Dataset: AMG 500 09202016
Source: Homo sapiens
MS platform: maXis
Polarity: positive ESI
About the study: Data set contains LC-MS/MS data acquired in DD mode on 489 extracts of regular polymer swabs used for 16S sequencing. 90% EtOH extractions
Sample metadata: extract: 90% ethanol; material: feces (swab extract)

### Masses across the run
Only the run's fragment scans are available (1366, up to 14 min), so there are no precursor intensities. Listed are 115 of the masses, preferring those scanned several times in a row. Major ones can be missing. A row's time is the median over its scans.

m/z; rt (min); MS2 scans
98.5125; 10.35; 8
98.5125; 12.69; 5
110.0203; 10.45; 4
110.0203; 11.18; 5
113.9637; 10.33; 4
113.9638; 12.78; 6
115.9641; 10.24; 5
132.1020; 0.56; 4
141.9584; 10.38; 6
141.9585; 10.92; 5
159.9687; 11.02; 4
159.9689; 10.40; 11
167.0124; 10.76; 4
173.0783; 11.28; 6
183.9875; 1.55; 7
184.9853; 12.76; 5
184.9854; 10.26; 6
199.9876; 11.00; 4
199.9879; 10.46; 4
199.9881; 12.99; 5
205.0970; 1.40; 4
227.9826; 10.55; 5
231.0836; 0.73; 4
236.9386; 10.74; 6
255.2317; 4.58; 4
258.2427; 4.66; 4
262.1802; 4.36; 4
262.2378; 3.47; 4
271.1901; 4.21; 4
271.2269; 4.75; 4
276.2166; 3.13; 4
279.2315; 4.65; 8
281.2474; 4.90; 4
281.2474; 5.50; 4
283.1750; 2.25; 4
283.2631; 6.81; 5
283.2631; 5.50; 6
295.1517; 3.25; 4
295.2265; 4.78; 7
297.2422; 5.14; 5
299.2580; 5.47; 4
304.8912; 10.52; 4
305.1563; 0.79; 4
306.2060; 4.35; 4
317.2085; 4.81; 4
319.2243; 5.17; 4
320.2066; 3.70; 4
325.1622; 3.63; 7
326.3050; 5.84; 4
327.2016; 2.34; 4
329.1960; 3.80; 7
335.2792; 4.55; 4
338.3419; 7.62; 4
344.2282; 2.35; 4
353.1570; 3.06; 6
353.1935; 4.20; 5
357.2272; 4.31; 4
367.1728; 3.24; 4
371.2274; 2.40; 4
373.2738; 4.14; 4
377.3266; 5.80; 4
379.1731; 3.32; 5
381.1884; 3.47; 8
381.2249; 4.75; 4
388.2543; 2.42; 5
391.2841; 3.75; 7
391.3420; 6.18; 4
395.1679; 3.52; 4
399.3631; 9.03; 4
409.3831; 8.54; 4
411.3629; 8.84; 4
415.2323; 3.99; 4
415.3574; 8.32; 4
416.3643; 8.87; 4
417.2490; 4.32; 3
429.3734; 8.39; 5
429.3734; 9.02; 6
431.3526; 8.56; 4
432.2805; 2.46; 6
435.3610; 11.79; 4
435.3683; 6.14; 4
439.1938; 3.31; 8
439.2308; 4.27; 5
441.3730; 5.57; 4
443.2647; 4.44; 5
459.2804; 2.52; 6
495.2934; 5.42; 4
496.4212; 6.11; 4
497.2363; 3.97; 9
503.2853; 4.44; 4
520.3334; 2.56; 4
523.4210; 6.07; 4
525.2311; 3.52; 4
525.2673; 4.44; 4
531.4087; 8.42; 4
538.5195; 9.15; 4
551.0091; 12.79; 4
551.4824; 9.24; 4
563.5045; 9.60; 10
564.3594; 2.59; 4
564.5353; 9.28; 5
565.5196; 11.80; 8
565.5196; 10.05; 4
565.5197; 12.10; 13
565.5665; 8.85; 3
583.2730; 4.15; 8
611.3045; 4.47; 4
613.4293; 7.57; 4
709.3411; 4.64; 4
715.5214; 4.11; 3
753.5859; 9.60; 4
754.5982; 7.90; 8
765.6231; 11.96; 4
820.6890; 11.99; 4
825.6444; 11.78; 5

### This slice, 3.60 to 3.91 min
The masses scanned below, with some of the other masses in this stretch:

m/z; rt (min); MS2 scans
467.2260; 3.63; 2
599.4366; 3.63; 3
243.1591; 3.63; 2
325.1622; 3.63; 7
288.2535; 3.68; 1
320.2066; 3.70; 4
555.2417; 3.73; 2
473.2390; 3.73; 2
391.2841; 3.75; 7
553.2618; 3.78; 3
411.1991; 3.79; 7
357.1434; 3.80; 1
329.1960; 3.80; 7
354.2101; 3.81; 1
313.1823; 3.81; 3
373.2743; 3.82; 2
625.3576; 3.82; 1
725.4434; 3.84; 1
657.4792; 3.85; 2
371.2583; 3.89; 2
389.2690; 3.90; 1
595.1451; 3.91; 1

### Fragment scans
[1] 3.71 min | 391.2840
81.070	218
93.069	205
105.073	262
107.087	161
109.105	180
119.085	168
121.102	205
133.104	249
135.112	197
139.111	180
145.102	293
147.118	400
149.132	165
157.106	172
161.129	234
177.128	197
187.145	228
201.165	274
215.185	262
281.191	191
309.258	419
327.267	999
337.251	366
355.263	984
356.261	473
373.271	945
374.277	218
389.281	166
Composition C24H39O4+; not identified further. A better scan would help confirm this.

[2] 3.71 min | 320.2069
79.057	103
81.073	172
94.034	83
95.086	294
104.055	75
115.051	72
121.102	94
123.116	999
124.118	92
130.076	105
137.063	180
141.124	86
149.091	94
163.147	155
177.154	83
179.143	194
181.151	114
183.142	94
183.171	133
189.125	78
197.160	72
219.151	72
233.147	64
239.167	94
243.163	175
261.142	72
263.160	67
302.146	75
Assigned ions: 179.143 C12H19O+, 163.147 C12H19+, 123.116 C9H15+, 95.086 C7H11+. Tentative composition C15H30NO6+. Estimated probability 0.90.

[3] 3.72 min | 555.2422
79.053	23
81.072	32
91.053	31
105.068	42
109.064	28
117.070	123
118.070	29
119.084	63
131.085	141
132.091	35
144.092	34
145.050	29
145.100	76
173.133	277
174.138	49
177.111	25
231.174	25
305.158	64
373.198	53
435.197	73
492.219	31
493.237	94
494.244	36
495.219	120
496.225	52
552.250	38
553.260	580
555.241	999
By mass alone: 173.133 C13H17+, 117.070 C9H9+.

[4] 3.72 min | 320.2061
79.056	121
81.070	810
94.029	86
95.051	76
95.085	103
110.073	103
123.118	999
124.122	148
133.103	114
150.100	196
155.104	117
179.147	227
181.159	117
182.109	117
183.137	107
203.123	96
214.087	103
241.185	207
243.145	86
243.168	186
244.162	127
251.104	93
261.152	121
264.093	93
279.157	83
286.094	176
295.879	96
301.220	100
Tentative composition C15H30NO6+. A better scan would help confirm this. Some main peaks are unassigned, so the spectrum may be mixed.

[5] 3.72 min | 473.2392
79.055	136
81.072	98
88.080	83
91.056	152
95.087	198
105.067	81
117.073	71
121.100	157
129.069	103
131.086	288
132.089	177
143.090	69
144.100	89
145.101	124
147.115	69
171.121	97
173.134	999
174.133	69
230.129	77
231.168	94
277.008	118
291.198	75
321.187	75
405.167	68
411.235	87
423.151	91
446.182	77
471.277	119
Composition C23H37O10+; not identified further. A better scan would help confirm this.

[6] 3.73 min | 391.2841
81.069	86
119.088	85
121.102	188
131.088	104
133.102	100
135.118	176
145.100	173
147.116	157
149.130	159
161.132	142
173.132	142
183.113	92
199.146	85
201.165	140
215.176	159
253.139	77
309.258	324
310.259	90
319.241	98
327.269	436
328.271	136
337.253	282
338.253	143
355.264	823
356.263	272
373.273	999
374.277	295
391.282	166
Assigned product ions: 373.273 C24H37O3+, 355.264 C24H35O2+, 327.269 C23H35O+. [M+H]+ of C24H38O4; best candidate, uncertain: 12-Ketolithocholic acid, CC(CCC(=O)O)C1CCC2C3CCC4CC(O)CCC4(C)C3CC(=O)C12C. Estimated probability 0.57.
Ranked candidates for C24H38O4 [M+H]+: 12-Ketolithocholic acid, CC(CCC(=O)O)C1CCC2C3CCC4CC(O)CCC4(C)C3CC(=O)C12C (57%); CC(CCC(=O)O)C1CCC2C3CCC4CCCCC4(C)C3C(=O)C(O)C12C (7%); 3beta-Hydroxy-11-oxo-5beta-cholan-24-oic Acid, CC(CCC(=O)O)C1CCC2C3CCC4CC(O)CCC4(C)C3C(=O)CC12C (4%); 3a,7k-chenodeoxy-cholic-acid, CC(CCC(=O)O)C1CCC2C3C(=O)CC4CC(O)CCC4(C)C3CCC12C (4%); 7beta-Hydroxy-12-oxo-5beta-cholan-24-oic Acid, CC(CCC(=O)O)C1CCC2C3C(O)CC4CCCCC4(C)C3CC(=O)C12C (4%); something else (24%)

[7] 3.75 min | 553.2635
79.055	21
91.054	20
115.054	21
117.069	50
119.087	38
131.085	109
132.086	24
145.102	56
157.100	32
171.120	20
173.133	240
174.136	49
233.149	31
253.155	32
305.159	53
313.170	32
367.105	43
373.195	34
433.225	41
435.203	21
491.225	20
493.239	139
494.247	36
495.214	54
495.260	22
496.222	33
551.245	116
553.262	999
Tentative composition C26H42NaO11+. A better scan would help confirm this. Estimated probability 0.80.

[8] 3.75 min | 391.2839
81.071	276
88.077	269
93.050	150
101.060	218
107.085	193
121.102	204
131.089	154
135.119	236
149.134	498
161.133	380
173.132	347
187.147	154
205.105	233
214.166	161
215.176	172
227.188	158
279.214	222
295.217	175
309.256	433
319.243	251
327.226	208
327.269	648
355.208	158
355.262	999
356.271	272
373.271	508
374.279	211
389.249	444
Assigned product ions: 355.262 C24H35O2+, 327.269 C23H35O+. Composition C24H39O4+; not identified further.

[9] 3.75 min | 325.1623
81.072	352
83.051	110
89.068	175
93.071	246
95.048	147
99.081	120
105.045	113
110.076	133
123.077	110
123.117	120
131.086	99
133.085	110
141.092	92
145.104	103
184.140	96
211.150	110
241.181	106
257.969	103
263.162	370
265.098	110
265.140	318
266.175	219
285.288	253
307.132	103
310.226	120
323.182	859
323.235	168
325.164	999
Assigned ions: 265.140 C13H22NaO4+, 263.162 C14H24NaO3+. Tentative composition C15H26NaO6+.

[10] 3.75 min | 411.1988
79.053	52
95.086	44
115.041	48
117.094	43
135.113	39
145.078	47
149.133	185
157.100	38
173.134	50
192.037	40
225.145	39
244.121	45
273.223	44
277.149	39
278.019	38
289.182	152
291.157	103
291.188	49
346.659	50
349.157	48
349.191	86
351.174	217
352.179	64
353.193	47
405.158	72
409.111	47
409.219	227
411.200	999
Fragments: 353.193 C17H30NaO6+, 291.157 C15H24NaO4+, 149.133 C11H17+, 95.086 C7H11+. Tentative composition C19H32NaO8+.

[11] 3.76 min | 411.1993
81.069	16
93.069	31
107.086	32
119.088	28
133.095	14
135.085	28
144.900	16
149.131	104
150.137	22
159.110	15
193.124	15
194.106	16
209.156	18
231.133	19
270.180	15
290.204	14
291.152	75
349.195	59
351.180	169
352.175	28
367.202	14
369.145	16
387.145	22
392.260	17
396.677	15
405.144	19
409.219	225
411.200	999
Assigned ions: 351.180 C19H27O6+, 107.086 C8H11+, 93.069 C7H9+, 81.069 C6H9+. Tentative composition C19H32NaO8+.

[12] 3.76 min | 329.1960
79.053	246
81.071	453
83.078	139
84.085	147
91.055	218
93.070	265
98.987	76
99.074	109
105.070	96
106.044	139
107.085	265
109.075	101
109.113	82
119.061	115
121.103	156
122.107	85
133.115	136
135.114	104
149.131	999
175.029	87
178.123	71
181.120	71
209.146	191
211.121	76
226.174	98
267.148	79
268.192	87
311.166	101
Fragment formulas: 107.085 C8H11+, 93.070 C7H9+, 91.055 C7H7+. Tentative composition C17H29O6+. Some main peaks are unassigned, so the spectrum may be mixed.

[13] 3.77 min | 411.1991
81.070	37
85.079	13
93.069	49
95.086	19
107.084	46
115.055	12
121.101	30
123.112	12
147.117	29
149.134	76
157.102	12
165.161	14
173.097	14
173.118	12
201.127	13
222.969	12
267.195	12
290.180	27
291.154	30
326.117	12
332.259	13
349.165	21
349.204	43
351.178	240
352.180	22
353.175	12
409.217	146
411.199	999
Assigned product ions: 351.178 C17H28NaO6+, 121.101 C9H13+, 93.069 C7H9+, 81.070 C6H9+. Tentative composition C19H32NaO8+. Estimated probability 0.90.

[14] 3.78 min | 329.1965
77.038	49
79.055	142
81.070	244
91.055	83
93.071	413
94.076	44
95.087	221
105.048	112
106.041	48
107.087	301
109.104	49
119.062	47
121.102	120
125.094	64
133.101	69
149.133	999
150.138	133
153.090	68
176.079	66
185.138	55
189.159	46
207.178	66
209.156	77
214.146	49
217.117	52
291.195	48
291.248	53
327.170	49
C17H29O6+; most likely C17H28O6 as [M+H]+. No structure assigned. Estimated probability 0.84. Likely class: Carboxylic acids and derivatives. A better scan would help confirm this.

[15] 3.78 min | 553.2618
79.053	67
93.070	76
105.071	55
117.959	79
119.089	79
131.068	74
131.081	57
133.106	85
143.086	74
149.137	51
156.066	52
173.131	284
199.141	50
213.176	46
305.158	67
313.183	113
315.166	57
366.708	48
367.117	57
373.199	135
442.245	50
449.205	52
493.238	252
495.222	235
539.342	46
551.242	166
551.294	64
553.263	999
Tentative composition C26H42NaO11+. A better scan would help confirm this.

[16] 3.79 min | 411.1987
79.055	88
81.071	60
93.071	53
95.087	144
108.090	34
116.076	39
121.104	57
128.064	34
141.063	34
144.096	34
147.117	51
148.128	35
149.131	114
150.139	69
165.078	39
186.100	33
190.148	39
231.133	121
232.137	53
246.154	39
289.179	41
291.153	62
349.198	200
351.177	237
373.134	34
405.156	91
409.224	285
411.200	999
Peaks explained: 351.177 C17H28NaO6+, 349.198 C18H30NaO5+, 147.117 C11H15+, 93.071 C7H9+, 81.071 C6H9+, 79.055 C6H7+. Tentative composition C19H32NaO8+.

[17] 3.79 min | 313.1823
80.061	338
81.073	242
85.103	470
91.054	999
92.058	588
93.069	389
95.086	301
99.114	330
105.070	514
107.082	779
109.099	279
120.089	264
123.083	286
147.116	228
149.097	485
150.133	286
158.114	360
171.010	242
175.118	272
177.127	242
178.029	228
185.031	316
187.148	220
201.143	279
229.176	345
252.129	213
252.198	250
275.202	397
By mass alone: 149.097 C10H13O+, 105.070 C8H9+, 95.086 C7H11+, 91.054 C7H7+. Often a marker: 91.054 (benzyl or tropylium); isomers are possible.

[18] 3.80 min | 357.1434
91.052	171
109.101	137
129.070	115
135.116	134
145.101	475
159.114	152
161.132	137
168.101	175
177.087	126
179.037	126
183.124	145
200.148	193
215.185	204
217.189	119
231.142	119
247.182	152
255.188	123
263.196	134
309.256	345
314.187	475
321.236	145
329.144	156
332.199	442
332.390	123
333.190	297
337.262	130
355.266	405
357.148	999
By mass alone: 145.101 C11H13+, 135.116 C10H15+, 129.070 C10H9+, 109.101 C8H13+.

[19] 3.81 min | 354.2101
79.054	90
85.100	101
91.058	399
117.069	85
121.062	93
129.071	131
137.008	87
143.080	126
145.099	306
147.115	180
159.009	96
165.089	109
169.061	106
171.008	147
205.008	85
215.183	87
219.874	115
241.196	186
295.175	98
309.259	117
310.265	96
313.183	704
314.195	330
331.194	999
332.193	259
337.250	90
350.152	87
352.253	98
By mass alone: 117.069 C9H9+, 79.054 C6H7+.

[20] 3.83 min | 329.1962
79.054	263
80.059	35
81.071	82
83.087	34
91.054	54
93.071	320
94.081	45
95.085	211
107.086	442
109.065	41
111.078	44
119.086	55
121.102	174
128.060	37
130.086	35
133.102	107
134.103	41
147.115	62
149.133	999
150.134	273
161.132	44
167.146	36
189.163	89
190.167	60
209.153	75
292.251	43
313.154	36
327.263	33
Fragment formulas: 189.163 C14H21+, 149.133 C11H17+, 121.102 C9H13+, 107.086 C8H11+, 95.085 C7H11+, 79.054 C6H7+. C17H29O6+; most likely C17H28O6 as [M+H]+. No structure assigned. Estimated probability 0.86.

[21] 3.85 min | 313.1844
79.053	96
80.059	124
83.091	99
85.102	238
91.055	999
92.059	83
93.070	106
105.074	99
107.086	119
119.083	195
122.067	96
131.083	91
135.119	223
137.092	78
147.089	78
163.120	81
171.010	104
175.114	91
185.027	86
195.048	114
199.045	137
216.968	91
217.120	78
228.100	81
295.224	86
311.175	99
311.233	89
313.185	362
By mass alone: 107.086 C8H11+, 93.070 C7H9+, 85.102 C6H13+.

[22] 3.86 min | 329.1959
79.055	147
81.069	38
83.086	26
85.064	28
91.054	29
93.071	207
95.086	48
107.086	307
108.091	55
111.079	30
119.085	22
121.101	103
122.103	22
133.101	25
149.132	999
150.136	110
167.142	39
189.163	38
Peaks explained: 149.132 C11H17+, 107.086 C8H11+, 93.071 C7H9+. C17H29O6+; most likely C17H28O6 as [M+H]+. No structure assigned. Estimated probability 0.90.

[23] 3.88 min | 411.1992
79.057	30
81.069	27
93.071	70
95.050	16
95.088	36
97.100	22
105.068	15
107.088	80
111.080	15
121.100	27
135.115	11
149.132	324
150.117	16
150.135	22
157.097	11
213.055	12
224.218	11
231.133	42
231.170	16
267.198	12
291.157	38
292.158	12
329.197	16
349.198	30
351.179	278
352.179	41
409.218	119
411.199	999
Tentative composition C19H32NaO8+. A better scan would help confirm this. Estimated probability 0.88.

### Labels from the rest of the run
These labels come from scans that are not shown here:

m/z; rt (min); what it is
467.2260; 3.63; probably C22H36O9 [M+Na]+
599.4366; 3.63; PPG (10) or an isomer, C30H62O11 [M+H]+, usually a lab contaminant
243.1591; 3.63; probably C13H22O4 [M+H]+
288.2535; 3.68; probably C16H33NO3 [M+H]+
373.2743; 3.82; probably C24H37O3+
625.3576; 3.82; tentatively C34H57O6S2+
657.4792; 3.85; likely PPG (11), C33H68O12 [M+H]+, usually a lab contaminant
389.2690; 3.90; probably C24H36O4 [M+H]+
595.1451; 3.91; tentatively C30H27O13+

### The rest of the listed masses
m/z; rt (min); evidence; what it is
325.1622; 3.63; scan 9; tentatively C15H26NaO6+
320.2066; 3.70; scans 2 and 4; tentatively C15H30NO6+
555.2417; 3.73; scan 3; unassigned
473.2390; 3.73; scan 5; probably C23H37O10+
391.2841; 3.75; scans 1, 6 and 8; tentatively 12-Ketolithocholic acid, C24H38O4 [M+H]+
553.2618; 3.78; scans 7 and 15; tentatively C26H42NaO11+
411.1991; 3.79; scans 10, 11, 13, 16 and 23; tentatively C19H32NaO8+
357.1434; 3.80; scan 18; unassigned
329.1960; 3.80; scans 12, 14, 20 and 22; probably C17H28O6 [M+H]+
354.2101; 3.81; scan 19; unassigned
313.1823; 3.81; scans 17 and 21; unassigned
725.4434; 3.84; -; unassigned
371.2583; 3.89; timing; probably [M+H-H2O]+ of the molecule that gives 389.2690 (C24H36O4)

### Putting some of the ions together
- At 3.90 min, 2 masses probably come from one molecule, C24H36O4: 389.2690 [M+H]+ and 371.2583 [M+H-H2O]+.